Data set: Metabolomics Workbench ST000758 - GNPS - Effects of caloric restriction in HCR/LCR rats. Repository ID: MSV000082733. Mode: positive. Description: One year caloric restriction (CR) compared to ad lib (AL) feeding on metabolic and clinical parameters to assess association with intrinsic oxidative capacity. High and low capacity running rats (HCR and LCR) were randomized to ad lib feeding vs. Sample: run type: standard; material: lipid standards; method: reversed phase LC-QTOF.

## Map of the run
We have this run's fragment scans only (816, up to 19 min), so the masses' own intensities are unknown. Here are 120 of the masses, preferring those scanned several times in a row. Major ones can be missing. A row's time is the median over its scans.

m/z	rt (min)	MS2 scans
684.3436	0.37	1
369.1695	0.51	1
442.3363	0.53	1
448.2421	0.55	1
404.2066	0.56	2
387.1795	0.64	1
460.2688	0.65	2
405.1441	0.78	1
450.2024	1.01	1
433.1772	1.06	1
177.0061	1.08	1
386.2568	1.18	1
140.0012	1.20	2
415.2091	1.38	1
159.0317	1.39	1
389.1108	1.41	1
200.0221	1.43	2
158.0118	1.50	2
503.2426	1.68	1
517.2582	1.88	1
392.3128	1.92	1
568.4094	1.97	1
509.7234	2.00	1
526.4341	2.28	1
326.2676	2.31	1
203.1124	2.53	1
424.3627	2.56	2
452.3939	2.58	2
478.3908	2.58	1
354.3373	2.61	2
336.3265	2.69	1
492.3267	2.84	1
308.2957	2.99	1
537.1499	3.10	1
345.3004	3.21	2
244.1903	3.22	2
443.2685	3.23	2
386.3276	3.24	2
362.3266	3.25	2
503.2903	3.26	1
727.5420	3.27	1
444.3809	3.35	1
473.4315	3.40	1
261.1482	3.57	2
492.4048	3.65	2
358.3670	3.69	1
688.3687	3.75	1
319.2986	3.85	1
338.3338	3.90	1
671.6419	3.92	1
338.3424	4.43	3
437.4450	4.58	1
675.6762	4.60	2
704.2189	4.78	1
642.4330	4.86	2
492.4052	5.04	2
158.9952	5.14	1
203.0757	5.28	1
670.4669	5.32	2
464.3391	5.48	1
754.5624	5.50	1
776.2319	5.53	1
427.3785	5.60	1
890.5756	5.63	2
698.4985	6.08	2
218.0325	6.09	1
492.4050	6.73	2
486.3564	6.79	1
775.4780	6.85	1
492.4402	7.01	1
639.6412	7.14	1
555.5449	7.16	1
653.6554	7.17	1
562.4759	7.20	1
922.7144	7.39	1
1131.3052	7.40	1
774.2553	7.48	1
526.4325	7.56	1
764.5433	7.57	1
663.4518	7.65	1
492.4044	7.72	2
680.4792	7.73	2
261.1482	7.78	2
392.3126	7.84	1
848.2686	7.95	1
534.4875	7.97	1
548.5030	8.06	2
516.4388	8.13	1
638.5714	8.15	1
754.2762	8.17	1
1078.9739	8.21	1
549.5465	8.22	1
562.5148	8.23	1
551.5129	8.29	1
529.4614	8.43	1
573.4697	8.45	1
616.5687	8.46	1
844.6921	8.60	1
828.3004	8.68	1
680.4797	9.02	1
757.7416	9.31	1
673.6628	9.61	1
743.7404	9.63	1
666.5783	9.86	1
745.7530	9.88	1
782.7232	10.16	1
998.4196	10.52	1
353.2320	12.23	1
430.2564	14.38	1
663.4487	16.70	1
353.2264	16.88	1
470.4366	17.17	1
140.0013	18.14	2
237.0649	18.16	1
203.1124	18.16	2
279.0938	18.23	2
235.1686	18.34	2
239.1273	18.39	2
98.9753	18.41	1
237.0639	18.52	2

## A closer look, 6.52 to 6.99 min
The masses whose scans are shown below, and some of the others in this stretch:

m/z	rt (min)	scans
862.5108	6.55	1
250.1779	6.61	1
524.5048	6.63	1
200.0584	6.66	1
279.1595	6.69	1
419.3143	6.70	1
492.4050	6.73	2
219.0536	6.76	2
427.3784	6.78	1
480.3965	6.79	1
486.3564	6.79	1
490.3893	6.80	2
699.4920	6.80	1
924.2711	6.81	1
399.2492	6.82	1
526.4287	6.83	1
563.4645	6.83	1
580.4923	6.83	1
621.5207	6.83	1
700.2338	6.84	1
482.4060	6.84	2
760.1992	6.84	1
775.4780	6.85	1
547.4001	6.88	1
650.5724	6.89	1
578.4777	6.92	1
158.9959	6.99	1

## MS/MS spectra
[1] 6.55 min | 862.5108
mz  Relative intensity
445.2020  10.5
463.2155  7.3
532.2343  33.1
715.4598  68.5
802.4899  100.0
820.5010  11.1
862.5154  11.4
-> Neutral losses: C2H2O to 820.5010, C2H4O2 to 802.4899. No formula scored well. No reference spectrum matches.

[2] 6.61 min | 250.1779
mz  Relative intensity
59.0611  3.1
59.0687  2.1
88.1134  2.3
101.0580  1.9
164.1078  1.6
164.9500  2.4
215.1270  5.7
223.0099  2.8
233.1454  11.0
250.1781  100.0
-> Composition C13H25NNaO2+; not identified further. This ion alone may not settle the call.

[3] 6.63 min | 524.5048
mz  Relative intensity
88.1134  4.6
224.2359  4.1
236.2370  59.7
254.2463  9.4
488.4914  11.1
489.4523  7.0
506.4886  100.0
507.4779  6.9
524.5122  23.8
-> Composition C33H66NO3+; not identified further.

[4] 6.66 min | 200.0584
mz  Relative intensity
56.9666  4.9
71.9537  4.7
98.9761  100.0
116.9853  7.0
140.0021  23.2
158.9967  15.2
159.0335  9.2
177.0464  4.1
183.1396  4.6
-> Likely calcium adduct ion: CaC7H14NO3+. Confidence 0.58.

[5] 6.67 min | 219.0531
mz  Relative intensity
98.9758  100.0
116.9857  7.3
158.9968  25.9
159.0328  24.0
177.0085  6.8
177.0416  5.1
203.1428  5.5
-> Likely metal adduct ion. Confidence 0.60.

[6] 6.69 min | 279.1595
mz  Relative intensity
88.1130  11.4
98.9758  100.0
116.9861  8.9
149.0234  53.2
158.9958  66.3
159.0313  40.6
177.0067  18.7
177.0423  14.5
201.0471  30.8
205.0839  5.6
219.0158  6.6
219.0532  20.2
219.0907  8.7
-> Likely calcium adduct ion: CaC10H27N2O4+. Confidence 0.73.

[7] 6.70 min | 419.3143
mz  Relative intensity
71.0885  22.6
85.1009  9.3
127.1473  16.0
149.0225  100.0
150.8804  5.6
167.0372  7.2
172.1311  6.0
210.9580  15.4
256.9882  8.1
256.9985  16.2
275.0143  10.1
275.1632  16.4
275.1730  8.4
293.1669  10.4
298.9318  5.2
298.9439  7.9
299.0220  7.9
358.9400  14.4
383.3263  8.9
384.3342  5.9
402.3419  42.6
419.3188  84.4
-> Composition C26H43O4+; not identified further. This scan alone may not settle the call. Confidence 0.97.
Peak formulas, by exact mass: 85.1009 C6H13+ | 127.1473 C9H19+ | 149.0225 C8H5O3+ | 275.1632 C17H23O3+ | 419.3188 C26H43O4+ (precursor)
Chance of each structure for C26H42O4 [M+H]+: Diisononyl phthalate, CC(C)CCCCCCOC(=O)c1ccccc1C(=O)OCCCCCCC(C)C, p=20% | bis(4,5-dimethylheptyl) benzene-1,2-dicarboxylate, CCC(C)C(C)CCCOC(=O)c1ccccc1C(=O)OCCCC(C)C(C)CC, p=10% | bis(4,6-dimethylheptyl) benzene-1,2-dicarboxylate, CC(C)CC(C)CCCOC(=O)c1ccccc1C(=O)OCCCC(C)CC(C)C, p=10% | bis(4,5,5-trimethylhexyl) benzene-1,2-dicarboxylate, CC(CCCOC(=O)c1ccccc1C(=O)OCCCC(C)C(C)(C)C)C(C)(C)C, p=4% | bis(3,4,5-trimethylhexyl) benzene-1,2-dicarboxylate, CC(C)C(C)C(C)CCOC(=O)c1ccccc1C(=O)OCCC(C)C(C)C(C)C, p=4% | something else, p=52%

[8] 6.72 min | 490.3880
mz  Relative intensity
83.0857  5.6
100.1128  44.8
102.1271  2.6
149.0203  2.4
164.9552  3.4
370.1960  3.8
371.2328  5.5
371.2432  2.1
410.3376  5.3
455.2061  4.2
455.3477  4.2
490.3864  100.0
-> Ion C30H52NO4+, likely [M+H]+ of C30H51NO4; structure open. Confidence 0.89.
Peak formulas, by exact mass: 83.0857 C6H11+ | 100.1128 C6H14N+ | 102.1271 C6H16N+ | 490.3864 C30H52NO4+ (precursor)

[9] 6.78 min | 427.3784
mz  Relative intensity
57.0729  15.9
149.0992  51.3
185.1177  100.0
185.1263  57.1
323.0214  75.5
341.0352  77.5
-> Ion C26H51O4+, likely [M+H]+ of C26H50O4; structure open.

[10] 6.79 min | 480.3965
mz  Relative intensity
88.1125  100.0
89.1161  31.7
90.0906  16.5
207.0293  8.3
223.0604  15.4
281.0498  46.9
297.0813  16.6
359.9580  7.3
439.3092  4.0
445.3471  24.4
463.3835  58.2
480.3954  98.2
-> By mass alone: 90.0906 C4H12NO+, 88.1125 C5H14N+. No formula scored well. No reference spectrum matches.

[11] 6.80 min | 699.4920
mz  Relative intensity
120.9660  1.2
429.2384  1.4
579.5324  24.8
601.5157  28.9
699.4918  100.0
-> Ion C37H73NaO8P+, likely [M+Na]+ of C37H73O8P; structure open. Confidence 0.99. Class: Glycerophospholipids.
Peak formulas, by exact mass: 429.2384 C20H39NaO6P+ | 579.5324 C35H72NaO4+ | 601.5157 C37H70NaO4+ (loss of H3PO4) | 699.4918 C37H73NaO8P+ (precursor)

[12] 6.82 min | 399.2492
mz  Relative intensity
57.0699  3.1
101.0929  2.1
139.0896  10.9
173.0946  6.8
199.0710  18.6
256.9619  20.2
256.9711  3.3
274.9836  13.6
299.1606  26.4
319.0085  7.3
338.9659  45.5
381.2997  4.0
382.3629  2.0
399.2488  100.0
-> Tentative composition C18H40O7P+. The call may need more than this one scan.

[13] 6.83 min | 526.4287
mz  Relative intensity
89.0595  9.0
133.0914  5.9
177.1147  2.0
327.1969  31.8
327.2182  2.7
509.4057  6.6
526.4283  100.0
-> By mass alone: 89.0595 C4H9O2+. Often a marker: 89.0595 (polyethylene glycol unit); isomers are possible. Formula candidates: C31H60NO3S+, score 0.25; C34H56NO3+, score 0.14. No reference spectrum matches.

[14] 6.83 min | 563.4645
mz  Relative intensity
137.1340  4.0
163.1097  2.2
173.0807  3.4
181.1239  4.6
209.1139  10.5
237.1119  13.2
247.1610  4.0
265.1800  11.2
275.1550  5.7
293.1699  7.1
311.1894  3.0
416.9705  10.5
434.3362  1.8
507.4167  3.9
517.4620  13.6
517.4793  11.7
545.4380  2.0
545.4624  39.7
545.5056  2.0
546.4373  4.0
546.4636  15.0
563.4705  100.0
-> Tentative composition C35H63O5+. This scan alone may not settle the call.

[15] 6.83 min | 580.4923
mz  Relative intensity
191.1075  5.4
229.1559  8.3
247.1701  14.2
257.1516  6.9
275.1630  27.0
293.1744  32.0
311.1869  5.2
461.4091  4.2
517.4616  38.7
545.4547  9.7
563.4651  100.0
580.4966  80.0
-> Ion C35H66NO5+, likely [M+NH4]+ of C35H62O5; structure open. Confidence 0.88.
Peak formulas, by exact mass: 191.1075 C12H15O2+ | 247.1701 C16H23O2+ | 275.1630 C17H23O3+ | 293.1744 C17H25O4+ | 311.1869 C17H27O5+ | 517.4616 C34H61O3+ (loss of CH5NO2) | 545.4547 C35H61O4+ (loss of H2O + NH3) | 563.4651 C35H63O5+ (loss of NH3) | 580.4966 C35H66NO5+ (precursor)

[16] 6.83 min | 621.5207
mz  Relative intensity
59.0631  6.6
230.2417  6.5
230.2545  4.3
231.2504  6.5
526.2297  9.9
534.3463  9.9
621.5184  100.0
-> Composition C37H69N2O5+; not identified further. This ion alone may not settle the call.

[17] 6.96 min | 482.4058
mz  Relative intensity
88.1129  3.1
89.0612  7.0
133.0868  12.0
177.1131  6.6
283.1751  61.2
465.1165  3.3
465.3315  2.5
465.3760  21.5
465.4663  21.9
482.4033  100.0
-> Composition C25H56NO7+; not identified further. This scan alone may not settle the call. Confidence 0.94.
Peak formulas, by exact mass: 283.1751 C12H27O7+ | 465.3760 C25H53O7+ (loss of NH3) | 482.4033 C25H56NO7+ (precursor)
Chance of each structure for C25H52O7 [M+NH4]+: CCCCCCCCCCCCCOCCOCCOCCOCCOCCOCCO, p=17% | CCCCCCCCCCCC(C)OCCOCCOCCOCCOCCOCCO (in silico), p=6% | something else, p=77%

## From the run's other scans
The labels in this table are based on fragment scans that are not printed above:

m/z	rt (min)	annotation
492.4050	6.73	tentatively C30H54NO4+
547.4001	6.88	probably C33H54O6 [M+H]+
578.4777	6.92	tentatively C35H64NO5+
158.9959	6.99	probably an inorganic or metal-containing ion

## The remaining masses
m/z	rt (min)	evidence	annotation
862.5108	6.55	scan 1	not assigned
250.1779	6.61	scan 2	probably C13H25NNaO2+
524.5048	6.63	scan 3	probably C33H66NO3+
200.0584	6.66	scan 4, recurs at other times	probably a calcium adduct ion (perhaps background, or a peak's tail)
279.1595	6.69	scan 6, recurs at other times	probably a calcium adduct ion (perhaps background, or a peak's tail)
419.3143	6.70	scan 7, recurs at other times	probably C26H43O4+ (perhaps background, or a peak's tail)
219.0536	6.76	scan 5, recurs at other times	probably a metal adduct ion (perhaps background, or a peak's tail)
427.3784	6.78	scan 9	probably C26H50O4 [M+H]+
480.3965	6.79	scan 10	not assigned
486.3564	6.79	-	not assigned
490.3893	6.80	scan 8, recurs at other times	probably C30H51NO4 [M+H]+ (perhaps background, or a peak's tail)
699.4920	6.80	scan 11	probably C37H73O8P [M+Na]+
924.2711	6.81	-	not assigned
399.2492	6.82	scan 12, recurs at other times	tentatively C18H40O7P+ (perhaps background, or a peak's tail)
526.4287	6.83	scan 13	not assigned
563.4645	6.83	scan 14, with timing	probably [M+H]+ of the molecule that gives 580.4923 (C35H62O5)
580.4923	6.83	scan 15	probably C35H62O5 [M+NH4]+
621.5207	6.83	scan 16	probably C37H69N2O5+
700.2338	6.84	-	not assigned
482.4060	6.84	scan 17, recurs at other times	probably C25H56NO7+ (perhaps background, or a peak's tail)
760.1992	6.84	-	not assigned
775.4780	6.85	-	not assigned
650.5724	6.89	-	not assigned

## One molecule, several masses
- At 6.83 min, 2 masses probably come from one molecule, C35H62O5: 580.4923 [M+NH4]+ and 563.4645 [M+H]+.